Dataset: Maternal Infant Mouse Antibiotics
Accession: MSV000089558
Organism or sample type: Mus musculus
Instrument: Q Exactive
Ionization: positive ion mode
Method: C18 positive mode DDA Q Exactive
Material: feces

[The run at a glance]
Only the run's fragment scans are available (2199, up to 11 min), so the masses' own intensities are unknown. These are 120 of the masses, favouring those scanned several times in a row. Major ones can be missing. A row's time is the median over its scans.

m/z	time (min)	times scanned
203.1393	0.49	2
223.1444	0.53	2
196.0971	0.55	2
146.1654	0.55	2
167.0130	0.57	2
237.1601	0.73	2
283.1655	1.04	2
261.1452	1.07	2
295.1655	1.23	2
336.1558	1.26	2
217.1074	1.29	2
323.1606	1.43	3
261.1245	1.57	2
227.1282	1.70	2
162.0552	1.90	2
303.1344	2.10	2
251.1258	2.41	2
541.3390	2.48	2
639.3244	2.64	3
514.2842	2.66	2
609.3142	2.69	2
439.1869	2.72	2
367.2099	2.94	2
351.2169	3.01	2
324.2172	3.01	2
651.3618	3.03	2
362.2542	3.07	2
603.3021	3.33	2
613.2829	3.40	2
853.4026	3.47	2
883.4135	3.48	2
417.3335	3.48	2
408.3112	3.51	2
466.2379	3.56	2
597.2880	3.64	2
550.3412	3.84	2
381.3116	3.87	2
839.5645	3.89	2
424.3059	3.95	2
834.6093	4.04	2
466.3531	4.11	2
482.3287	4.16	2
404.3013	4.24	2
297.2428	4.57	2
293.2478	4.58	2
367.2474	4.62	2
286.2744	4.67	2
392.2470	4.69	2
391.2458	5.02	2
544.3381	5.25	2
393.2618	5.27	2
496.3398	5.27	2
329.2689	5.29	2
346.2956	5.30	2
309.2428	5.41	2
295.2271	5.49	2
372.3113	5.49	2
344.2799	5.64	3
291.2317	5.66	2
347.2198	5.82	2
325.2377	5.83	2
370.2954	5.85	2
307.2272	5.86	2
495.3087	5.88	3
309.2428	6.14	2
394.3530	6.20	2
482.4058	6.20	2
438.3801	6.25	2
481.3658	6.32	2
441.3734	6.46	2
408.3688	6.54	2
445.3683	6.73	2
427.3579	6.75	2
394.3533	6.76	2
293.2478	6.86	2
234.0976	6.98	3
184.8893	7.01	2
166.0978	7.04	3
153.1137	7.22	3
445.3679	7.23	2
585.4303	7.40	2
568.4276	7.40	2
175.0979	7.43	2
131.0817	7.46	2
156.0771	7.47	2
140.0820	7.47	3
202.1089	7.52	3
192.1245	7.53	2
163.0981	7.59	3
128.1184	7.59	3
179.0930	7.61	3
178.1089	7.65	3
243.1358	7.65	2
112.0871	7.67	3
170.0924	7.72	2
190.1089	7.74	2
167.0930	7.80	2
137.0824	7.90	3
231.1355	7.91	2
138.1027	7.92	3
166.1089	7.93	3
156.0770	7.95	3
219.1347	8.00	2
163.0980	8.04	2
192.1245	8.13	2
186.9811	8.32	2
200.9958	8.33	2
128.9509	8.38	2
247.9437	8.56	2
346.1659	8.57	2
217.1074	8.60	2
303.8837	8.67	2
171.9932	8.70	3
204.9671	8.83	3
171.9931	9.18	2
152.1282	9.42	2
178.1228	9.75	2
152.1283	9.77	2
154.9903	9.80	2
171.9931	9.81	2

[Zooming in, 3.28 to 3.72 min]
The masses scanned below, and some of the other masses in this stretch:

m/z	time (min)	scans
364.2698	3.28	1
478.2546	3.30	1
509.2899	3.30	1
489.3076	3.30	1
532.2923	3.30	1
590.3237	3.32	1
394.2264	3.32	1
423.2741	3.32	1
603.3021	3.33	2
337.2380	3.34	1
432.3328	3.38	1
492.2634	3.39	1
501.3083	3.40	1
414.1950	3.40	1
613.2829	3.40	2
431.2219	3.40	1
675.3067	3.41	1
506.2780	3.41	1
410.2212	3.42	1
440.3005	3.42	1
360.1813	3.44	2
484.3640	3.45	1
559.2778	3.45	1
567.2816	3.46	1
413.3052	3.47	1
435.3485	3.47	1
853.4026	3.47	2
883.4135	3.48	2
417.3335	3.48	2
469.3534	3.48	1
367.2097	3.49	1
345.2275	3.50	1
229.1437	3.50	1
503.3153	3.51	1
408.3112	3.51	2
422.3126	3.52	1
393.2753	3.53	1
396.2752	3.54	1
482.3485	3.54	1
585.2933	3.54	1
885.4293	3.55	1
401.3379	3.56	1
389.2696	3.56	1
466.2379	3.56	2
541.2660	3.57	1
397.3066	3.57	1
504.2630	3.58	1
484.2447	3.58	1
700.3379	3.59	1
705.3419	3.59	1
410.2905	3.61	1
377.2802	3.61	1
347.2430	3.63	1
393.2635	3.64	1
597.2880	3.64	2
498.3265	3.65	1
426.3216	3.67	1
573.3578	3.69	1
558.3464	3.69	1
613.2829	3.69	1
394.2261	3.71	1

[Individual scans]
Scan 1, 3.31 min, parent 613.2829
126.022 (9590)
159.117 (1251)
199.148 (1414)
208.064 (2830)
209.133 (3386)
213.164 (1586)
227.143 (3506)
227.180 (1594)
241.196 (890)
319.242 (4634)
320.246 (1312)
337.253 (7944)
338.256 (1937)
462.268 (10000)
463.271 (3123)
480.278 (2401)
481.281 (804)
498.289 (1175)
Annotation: The ion is C26H49N2O10S2+. Estimated probability 0.99.
Fragment ions:
- 241.196 C18H25+
- 227.180 C17H23+
- 227.143 C16H19O+
- 213.164 C16H21+
- 208.064 C7H14NO4S+
- 199.148 C15H19+
- 159.117 C12H15+
- 126.022 C2H8NO3S+

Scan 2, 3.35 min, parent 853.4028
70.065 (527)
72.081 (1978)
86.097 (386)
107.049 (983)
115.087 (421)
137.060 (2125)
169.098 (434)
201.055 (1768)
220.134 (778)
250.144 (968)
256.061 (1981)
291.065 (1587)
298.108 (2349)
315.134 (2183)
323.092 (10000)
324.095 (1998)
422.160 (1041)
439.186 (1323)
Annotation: Fragments with one fitting formula: 137.060 C8H9O2+, 107.049 C7H7O+, 72.081 C4H10N+, 70.065 C4H8N+.

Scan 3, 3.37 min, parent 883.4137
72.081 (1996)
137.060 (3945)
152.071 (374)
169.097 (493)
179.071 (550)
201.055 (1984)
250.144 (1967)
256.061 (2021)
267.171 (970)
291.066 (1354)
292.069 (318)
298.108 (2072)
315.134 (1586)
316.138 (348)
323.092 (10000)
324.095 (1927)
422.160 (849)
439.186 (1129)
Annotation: Fragments with one fitting formula: 137.060 C8H9O2+, 72.081 C4H10N+.

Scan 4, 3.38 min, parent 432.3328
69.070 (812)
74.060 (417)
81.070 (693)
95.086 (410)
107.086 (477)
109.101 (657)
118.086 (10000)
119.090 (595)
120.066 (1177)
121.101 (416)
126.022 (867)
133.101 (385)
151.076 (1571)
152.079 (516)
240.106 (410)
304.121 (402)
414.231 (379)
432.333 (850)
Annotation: Tentative formulas, best first: C23H46NO6+, score 0.64. Under C23H46NO6+: fragment formulas: 151.076 C9H11O2+, 120.066 C4H10NO3+, 118.086 C5H12NO2+, 109.101 C8H13+, 107.086 C8H11+, 95.086 C7H11+, 81.070 C6H9+, 74.060 C3H8NO+, 69.070 C5H9+.

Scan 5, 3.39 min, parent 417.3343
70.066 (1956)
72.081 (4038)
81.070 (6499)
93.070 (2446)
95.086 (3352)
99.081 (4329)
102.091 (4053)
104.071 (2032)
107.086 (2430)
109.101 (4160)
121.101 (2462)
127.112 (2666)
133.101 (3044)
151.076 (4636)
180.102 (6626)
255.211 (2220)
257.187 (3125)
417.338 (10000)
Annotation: Fragments with one fitting formula: 151.076 C9H11O2+, 133.101 C10H13+, 127.112 C8H15O+, 109.101 C8H13+, 107.086 C8H11+, 104.071 C4H10NO2+, 102.091 C5H12NO+, 99.081 C6H11O+, 95.086 C7H11+, 93.070 C7H9+, 81.070 C6H9+, 72.081 C4H10N+, 70.066 C4H8N+. Possible markers: 70.066 (proline immonium).

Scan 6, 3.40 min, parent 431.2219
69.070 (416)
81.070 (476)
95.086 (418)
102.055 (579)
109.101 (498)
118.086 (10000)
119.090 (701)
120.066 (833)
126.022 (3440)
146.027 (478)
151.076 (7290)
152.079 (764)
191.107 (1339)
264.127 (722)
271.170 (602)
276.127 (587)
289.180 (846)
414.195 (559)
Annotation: C20H35N2O6S+; most likely C20H31NO6S as [M+NH4]+. No structure assigned. Estimated probability 0.89.
Chance of each structure for C20H31NO6S [M+NH4]+:
- 0.15 Cc1c(O)cc2c(c1C)OC(C)(CCCC(C)C(=O)NCCS(=O)(=O)O)CC2 (in silico)
- 0.85 not listed
Fragment ions:
- 414.195 C20H32NO6S+ (NH3 lost)
- 289.180 C18H25O3+
- 276.127 C12H22NO4S+
- 271.170 C18H23O2+
- 264.127 C11H22NO4S+
- 191.107 C12H15O2+
- 151.076 C9H11O2+
- 146.027 C5H8NO2S+
- 126.022 C2H8NO3S+
- 120.066 C4H10NO3+
- 118.086 C5H12NO2+
- 109.101 C8H13+
- 102.055 C4H8NO2+
- 95.086 C7H11+
- 81.070 C6H9+
- 69.070 C5H9+

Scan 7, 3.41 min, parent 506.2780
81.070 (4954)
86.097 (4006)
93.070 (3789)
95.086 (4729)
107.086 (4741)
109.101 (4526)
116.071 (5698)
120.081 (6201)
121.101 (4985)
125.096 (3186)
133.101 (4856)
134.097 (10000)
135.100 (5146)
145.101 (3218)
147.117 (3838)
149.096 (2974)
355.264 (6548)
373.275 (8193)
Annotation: Best ion formula, uncertain: C24H44NO8S+. A better scan would help confirm this. Estimated probability 0.86.
Fragment ions:
- 149.096 C10H13O+
- 147.117 C11H15+
- 145.101 C11H13+
- 133.101 C10H13+
- 125.096 C8H13O+
- 109.101 C8H13+
- 107.086 C8H11+
- 95.086 C7H11+
- 93.070 C7H9+
- 81.070 C6H9+

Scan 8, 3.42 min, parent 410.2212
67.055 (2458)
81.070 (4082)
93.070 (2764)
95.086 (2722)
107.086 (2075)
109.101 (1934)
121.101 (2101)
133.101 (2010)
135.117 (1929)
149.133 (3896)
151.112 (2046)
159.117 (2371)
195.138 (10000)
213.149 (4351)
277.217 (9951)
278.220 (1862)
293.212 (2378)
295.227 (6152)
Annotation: Best ion formula, uncertain: C18H36NO7S+. A better scan would help confirm this. Estimated probability 0.83.
Fragment ions:
- 213.149 C12H21O3+
- 195.138 C12H19O2+
- 159.117 C12H15+
- 151.112 C10H15O+
- 149.133 C11H17+
- 135.117 C10H15+
- 133.101 C10H13+
- 109.101 C8H13+
- 107.086 C8H11+
- 95.086 C7H11+
- 93.070 C7H9+
- 81.070 C6H9+
- 67.055 C5H7+

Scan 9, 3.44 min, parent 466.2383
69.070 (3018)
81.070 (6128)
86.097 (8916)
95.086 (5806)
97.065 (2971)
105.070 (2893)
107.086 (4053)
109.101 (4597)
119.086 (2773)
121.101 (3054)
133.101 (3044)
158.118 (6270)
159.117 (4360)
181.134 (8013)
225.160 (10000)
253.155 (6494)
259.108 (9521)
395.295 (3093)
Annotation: Tentative formulas, best first: C23H36N3O5S+, score 0.09. Fragments with one fitting formula: 159.117 C12H15+, 158.118 C8H16NO2+, 133.101 C10H13+, 119.086 C9H11+, 109.101 C8H13+, 107.086 C8H11+, 105.070 C8H9+, 97.065 C6H9O+, 95.086 C7H11+, 86.097 C5H12N+, 81.070 C6H9+, 69.070 C5H9+. Possible markers: 86.097 (leucine or isoleucine immonium).

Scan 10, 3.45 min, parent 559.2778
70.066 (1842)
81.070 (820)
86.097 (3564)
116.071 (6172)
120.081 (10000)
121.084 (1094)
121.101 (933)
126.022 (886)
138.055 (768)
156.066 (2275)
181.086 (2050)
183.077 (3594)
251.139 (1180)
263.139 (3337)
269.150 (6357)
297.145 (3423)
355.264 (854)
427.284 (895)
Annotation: Fragments with one fitting formula: 156.066 C7H10NO3+, 138.055 C7H8NO2+, 120.081 C8H10N+, 116.071 C5H10NO2+, 86.097 C5H12N+, 81.070 C6H9+, 70.066 C4H8N+. Possible markers: 120.081 (phenylalanine immonium), 86.097 (leucine or isoleucine immonium), 70.066 (proline immonium).

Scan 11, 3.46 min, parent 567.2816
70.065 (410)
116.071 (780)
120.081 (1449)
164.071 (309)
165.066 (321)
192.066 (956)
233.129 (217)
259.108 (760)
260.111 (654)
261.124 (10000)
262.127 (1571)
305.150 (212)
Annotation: Best ion formula, uncertain: C30H39N4O7+. Estimated probability 0.67.
Fragment ions:
- 261.124 C14H17N2O3+
- 259.108 C14H15N2O3+
- 192.066 C10H10NO3+
- 120.081 C8H10N+
- 116.071 C5H10NO2+
- 70.065 C4H8N+

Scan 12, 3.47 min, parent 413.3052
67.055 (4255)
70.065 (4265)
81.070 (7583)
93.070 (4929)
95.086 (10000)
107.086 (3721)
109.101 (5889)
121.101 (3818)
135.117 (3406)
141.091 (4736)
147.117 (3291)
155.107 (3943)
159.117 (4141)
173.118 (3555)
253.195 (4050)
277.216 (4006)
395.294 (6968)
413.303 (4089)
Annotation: Fragments with one fitting formula: 173.118 C9H17O3+, 159.117 C12H15+, 155.107 C9H15O2+, 147.117 C11H15+, 141.091 C8H13O2+, 135.117 C10H15+, 109.101 C8H13+, 107.086 C8H11+, 95.086 C7H11+, 93.070 C7H9+, 81.070 C6H9+, 70.065 C4H8N+, 67.055 C5H7+. Possible markers: 70.065 (proline immonium).

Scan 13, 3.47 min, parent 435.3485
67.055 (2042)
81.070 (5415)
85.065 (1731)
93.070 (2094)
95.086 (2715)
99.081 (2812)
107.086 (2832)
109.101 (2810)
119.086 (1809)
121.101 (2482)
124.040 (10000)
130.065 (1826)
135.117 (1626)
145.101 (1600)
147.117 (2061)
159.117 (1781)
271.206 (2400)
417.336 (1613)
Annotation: Fragments with one fitting formula: 159.117 C12H15+, 147.117 C11H15+, 145.101 C11H13+, 135.117 C10H15+, 130.065 C9H8N+, 124.040 C6H6NO2+, 119.086 C9H11+, 109.101 C8H13+, 107.086 C8H11+, 99.081 C6H11O+, 95.086 C7H11+, 93.070 C7H9+, 85.065 C5H9O+, 81.070 C6H9+, 67.055 C5H7+. Possible markers: 130.065 (indole methylene).

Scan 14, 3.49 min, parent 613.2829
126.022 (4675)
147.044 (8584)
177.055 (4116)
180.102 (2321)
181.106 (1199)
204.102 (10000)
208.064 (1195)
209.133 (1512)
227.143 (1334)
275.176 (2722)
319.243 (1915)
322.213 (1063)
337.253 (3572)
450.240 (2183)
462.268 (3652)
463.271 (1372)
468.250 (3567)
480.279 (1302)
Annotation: C26H49N2O10S2+; most likely C26H45NO10S2 as [M+NH4]+. No structure assigned. Estimated probability 0.85. Likely class: Steroids and steroid derivatives. A better scan would help confirm this.
Chance of each structure for C26H45NO10S2 [M+NH4]+:
- 0.11 CC(CCC(=O)NCCS(=O)(=O)O)C1CCC2C3C(OS(=O)(=O)O)C(O)C4CC(O)CCC4(C)C3CCC12C
- 0.89 not listed
Fragment ions:
- 275.176 C16H23N2O2+
- 227.143 C16H19O+
- 208.064 C7H14NO4S+
- 204.102 C12H14NO2+
- 181.106 C11H17S+
- 180.102 C10H14NO2+
- 177.055 C10H9O3+
- 147.044 C9H7O2+
- 126.022 C2H8NO3S+

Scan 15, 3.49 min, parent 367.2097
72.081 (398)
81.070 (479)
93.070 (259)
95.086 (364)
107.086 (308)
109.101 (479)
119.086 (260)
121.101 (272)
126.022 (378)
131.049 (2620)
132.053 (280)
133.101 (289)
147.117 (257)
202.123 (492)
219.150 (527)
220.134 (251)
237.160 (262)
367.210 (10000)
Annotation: Best ion formula, uncertain: C18H32NaO6+. Estimated probability 0.50.
Fragment ions:
- 367.210 C18H32NaO6+ precursor
- 147.117 C11H15+
- 133.101 C10H13+
- 131.049 C9H7O+
- 119.086 C9H11+
- 109.101 C8H13+
- 107.086 C8H11+
- 95.086 C7H11+
- 93.070 C7H9+
- 81.070 C6H9+

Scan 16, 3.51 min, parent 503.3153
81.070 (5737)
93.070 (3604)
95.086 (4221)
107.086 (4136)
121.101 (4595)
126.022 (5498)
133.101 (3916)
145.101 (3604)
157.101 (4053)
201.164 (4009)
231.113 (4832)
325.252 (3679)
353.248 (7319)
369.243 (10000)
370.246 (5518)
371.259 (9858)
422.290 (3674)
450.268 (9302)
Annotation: Tentative formulas, best first: C25H47N2O6S+, score 0.42. Fragments with one fitting formula: 157.101 C12H13+, 145.101 C11H13+, 133.101 C10H13+, 107.086 C8H11+, 95.086 C7H11+, 93.070 C7H9+, 81.070 C6H9+.

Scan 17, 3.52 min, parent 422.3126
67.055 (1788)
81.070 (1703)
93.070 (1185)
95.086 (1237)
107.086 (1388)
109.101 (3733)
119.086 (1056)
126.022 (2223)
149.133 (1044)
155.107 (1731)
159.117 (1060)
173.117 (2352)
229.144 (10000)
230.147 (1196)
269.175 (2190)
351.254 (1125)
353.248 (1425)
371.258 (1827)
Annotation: Tentatively the lipid MG 18:1;O3 (C21H40O7, [M+NH4]+). Estimated probability 0.52.
Fragment ions:
- 351.254 C21H35O4+
- 229.144 C12H21O4+
- 173.117 C9H17O3+
- 159.117 C12H15+
- 155.107 C9H15O2+
- 149.133 C11H17+
- 119.086 C9H11+
- 109.101 C8H13+
- 107.086 C8H11+
- 95.086 C7H11+
- 93.070 C7H9+
- 81.070 C6H9+
- 67.055 C5H7+

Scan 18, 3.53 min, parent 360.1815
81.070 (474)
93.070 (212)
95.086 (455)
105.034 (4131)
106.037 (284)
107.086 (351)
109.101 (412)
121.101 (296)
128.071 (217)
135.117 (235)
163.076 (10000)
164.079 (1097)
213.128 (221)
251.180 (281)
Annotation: Tentatively Di(propylene glycol) dibenzoate, CC(COCC(C)OC(=O)c1ccccc1)OC(=O)c1ccccc1 (C20H22O5, [M+NH4]+). Estimated probability 0.61.
Chance of each structure for C20H22O5 [M+NH4]+:
- 0.61 Di(propylene glycol) dibenzoate, CC(COCC(C)OC(=O)c1ccccc1)OC(=O)c1ccccc1
- 0.14 2-(2-benzoyloxypropoxy)propyl benzoate, CC(COC(=O)c1ccccc1)OCC(C)OC(=O)c1ccccc1
- 0.06 2-(1-benzoyloxypropan-2-yloxy)propyl benzoate, CC(COC(=O)c1ccccc1)OC(C)COC(=O)c1ccccc1
- 0.04 3-(3-benzoyloxypropoxy)propyl benzoate, O=C(OCCCOCCCOC(=O)c1ccccc1)c1ccccc1
- 0.15 not listed
Fragment ions:
- 163.076 C10H11O2+
- 109.101 C8H13+
- 105.034 C7H5O+
- 95.086 C7H11+
- 81.070 C6H9+

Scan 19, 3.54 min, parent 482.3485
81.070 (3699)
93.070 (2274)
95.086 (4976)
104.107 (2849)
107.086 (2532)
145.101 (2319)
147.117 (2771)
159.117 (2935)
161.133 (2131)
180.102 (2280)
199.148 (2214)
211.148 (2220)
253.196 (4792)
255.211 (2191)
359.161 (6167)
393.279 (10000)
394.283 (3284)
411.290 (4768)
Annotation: Best ion formula, uncertain: C27H48NO6+. Estimated probability 0.59.
Fragment ions:
- 411.290 C27H39O3+
- 393.279 C27H37O2+
- 255.211 C19H27+
- 253.196 C19H25+
- 211.148 C16H19+
- 199.148 C15H19+
- 180.102 C10H14NO2+
- 161.133 C12H17+
- 159.117 C12H15+
- 147.117 C11H15+
- 145.101 C11H13+
- 107.086 C8H11+
- 95.086 C7H11+
- 93.070 C7H9+
- 81.070 C6H9+

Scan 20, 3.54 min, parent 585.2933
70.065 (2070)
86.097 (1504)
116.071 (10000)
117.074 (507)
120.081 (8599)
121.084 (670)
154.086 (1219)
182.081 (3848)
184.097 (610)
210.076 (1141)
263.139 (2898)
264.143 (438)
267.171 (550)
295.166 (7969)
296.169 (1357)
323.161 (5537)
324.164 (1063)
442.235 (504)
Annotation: C30H41N4O8+; most likely C30H40N4O8 as [M+H]+. No structure assigned. Estimated probability 0.86.
Fragment ions:
- 442.235 C24H32N3O5+
- 323.161 C16H23N2O5+
- 295.166 C15H23N2O4+
- 267.171 C14H23N2O3+
- 263.139 C14H19N2O3+
- 210.076 C10H12NO4+
- 184.097 C9H14NO3+
- 182.081 C9H12NO3+
- 154.086 C8H12NO2+
- 120.081 C8H10N+
- 116.071 C5H10NO2+
- 86.097 C5H12N+
- 70.065 C4H8N+

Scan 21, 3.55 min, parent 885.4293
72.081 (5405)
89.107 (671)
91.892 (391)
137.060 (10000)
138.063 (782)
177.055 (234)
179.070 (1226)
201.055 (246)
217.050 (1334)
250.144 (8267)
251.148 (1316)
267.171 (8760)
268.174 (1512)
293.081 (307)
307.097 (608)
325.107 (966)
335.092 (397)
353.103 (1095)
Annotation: Fragments with one fitting formula: 137.060 C8H9O2+, 89.107 C4H13N2+, 72.081 C4H10N+.

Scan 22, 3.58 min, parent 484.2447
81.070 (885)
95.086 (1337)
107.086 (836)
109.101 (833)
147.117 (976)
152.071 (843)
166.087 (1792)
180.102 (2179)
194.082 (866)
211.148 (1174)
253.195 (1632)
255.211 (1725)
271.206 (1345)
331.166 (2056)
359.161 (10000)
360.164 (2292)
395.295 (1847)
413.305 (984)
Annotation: Best ion formula, uncertain: C26H34N3O6+. Estimated probability 0.53.
Fragment ions:
- 359.161 C19H23N2O5+
- 331.166 C18H23N2O4+
- 271.206 C19H27O+
- 255.211 C19H27+
- 253.195 C19H25+
- 211.148 C16H19+
- 194.082 C10H12NO3+
- 180.102 C10H14NO2+
- 166.087 C9H12NO2+
- 152.071 C8H10NO2+
- 147.117 C11H15+
- 109.101 C8H13+
- 107.086 C8H11+
- 95.086 C7H11+
- 81.070 C6H9+

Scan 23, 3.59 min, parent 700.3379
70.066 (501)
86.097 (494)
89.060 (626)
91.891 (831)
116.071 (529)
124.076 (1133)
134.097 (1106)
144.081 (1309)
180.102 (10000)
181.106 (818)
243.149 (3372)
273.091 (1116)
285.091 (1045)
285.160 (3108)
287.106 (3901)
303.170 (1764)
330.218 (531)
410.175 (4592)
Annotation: C35H50N5O8S+; most likely C35H49N5O8S as [M+H]+. No structure assigned. Estimated probability 0.90.
Chance of each structure for C35H49N5O8S [M+H]+:
- 0.06 CCC1=C(C)C(Cc2[nH]c(Cc3[nH]c(CC4NC(=O)C(C)=C4CC)c(C)c3CCC(=O)O)c(CCC(=O)NCCS(=O)(=O)O)c2C)NC1=O (in silico)
- 0.05 CCC1=C(C)C(Cc2[nH]c(Cc3[nH]c(CC4NC(=O)C(C)=C4CC)c(C)c3CCC(=O)NCCS(=O)(=O)O)c(CCC(=O)O)c2C)NC1=O (in silico)
- 0.89 not listed
Fragment ions:
- 410.175 C19H28N3O5S+
- 330.218 C19H28N3O2+
- 303.170 C17H23N2O3+
- 243.149 C15H19N2O+
- 180.102 C10H14NO2+
- 144.081 C10H10N+
- 134.097 C9H12N+
- 124.076 C7H10NO+
- 116.071 C5H10NO2+
- 86.097 C5H12N+
- 70.066 C4H8N+

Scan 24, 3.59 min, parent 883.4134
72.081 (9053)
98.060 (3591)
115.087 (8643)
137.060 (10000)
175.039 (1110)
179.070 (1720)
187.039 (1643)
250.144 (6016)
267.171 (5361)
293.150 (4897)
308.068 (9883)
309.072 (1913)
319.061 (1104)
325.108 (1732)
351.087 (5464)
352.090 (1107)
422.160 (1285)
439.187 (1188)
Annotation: Fragments with one fitting formula: 137.060 C8H9O2+, 115.087 C5H11N2O+, 98.060 C5H8NO+, 72.081 C4H10N+.

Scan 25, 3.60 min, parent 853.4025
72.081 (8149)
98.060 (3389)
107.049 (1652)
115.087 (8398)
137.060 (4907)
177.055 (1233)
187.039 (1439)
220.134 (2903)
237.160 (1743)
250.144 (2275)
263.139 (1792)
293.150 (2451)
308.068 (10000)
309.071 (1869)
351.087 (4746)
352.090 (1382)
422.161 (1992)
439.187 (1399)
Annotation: Fragments with one fitting formula: 137.060 C8H9O2+, 115.087 C5H11N2O+, 107.049 C7H7O+, 98.060 C5H8NO+, 72.081 C4H10N+.

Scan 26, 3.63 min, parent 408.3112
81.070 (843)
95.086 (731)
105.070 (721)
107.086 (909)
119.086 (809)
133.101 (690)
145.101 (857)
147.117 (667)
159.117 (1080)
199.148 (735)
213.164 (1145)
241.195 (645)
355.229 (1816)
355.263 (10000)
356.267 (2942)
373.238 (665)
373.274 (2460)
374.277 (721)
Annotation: Tentatively 7alpha-hydroxy-3-oxo-5beta-cholan-24-oate, CC(CCC(=O)O)C1CCC2C3C(O)CC4CC(=O)CCC4(C)C3CCC12C or a related isomer (C24H38O4, [M+NH4]+). Estimated probability 0.68. Likely class: Steroids and steroid derivatives.
Fragment ions:
- 373.274 C24H37O3+ (H2O + NH3 lost)
- 355.263 C24H35O2+ (2 H2O + NH3 lost)
- 213.164 C16H21+
- 199.148 C15H19+
- 159.117 C12H15+
- 147.117 C11H15+
- 145.101 C11H13+
- 133.101 C10H13+
- 119.086 C9H11+
- 107.086 C8H11+
- 105.070 C8H9+
- 95.086 C7H11+
- 81.070 C6H9+

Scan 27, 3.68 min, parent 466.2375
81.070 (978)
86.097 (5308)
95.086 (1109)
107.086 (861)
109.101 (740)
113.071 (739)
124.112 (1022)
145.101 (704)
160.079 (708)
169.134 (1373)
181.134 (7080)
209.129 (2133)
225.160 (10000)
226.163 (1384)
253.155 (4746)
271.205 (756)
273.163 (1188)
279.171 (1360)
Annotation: Tentative formulas, best first: C23H36N3O5S+, score 0.63. The first would be C23H35N3O5S as [M+H]+. Under C23H36N3O5S+: fragments: 279.171 C15H23N2O3+, 271.205 C19H27O+, 253.155 C13H21N2O3+, 225.160 C12H21N2O2+, 209.129 C11H17N2O2+, 181.134 C10H17N2O+, 169.134 C9H17N2O+, 160.079 C7H14NOS+, 145.101 C11H13+, 124.112 C8H14N+, 113.071 C5H9N2O+, 109.101 C8H13+, 107.086 C8H11+, 95.086 C7H11+, 86.097 C5H12N+, 81.070 C6H9+.

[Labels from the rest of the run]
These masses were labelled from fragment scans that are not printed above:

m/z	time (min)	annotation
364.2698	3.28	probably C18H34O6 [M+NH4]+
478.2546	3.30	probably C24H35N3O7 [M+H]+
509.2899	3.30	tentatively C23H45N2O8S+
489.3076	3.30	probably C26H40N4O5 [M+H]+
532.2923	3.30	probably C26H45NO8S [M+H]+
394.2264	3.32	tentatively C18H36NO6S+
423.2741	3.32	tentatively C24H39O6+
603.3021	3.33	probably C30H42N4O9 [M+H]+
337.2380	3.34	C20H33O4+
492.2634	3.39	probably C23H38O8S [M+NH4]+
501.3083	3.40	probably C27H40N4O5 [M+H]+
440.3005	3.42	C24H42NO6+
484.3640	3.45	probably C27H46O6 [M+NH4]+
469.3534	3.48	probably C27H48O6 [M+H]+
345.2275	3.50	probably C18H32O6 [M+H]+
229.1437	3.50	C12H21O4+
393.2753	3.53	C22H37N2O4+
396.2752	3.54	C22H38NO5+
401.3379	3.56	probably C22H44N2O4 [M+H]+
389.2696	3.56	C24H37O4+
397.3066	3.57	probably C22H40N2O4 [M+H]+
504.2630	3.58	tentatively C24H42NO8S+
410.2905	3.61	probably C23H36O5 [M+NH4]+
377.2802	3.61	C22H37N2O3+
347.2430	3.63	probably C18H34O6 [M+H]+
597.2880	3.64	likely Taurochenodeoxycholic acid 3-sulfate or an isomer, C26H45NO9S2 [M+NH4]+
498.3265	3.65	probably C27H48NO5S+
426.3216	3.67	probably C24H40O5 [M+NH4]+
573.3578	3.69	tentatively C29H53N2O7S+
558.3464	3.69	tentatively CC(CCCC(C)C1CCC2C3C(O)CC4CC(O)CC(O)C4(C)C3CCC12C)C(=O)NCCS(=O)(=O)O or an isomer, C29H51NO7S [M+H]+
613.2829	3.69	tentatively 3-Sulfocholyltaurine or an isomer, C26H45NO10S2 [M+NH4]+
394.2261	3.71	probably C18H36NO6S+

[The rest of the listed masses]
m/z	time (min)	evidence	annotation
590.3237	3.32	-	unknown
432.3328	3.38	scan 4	unknown
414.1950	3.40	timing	probably [M+H]+ of the molecule that gives 431.2219 (C20H31NO6S)
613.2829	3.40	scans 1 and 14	probably C26H45NO10S2 [M+NH4]+
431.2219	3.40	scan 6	probably C20H31NO6S [M+NH4]+
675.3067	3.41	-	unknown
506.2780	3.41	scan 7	tentatively C24H44NO8S+
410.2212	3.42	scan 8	tentatively C18H36NO7S+
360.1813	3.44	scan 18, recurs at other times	tentatively Di(propylene glycol) dibenzoate, C20H22O5 [M+NH4]+, usually a lab contaminant (perhaps background, or a peak's tail)
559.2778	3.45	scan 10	unknown
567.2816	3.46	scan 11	tentatively C30H39N4O7+
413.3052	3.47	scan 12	unknown
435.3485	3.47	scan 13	unknown
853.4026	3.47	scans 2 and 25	unknown
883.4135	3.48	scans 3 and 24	unknown
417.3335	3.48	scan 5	unknown
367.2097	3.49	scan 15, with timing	probably [M+Na]+ of the molecule that gives 345.2275 (C18H32O6)
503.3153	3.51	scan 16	unknown
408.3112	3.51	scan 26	tentatively 7alpha-hydroxy-3-oxo-5beta-cholan-24-oate or an isomer, C24H38O4 [M+NH4]+
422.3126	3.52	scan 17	tentatively MG 18:1;O3, C21H40O7 [M+NH4]+
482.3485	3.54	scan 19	tentatively C27H48NO6+
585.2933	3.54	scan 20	probably C30H40N4O8 [M+H]+
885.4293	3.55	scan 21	unknown
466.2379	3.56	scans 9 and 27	unknown
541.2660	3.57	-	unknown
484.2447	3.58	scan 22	tentatively C26H34N3O6+
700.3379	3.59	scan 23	probably C35H49N5O8S [M+H]+
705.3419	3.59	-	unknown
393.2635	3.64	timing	probably [M+H]+ of the molecule that gives 410.2905 (C23H36O5)

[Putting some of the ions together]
- At 3.40 min, 2 masses probably come from one molecule, C20H31NO6S: 431.2219 [M+NH4]+ and 414.1950 [M+H]+.
- At 3.50 min, 2 masses probably come from one molecule, C18H32O6: 345.2275 [M+H]+ and 367.2097 [M+Na]+.
- At 3.61 min, 2 masses probably come from one molecule, C23H36O5: 410.2905 [M+NH4]+ and 393.2635 [M+H]+.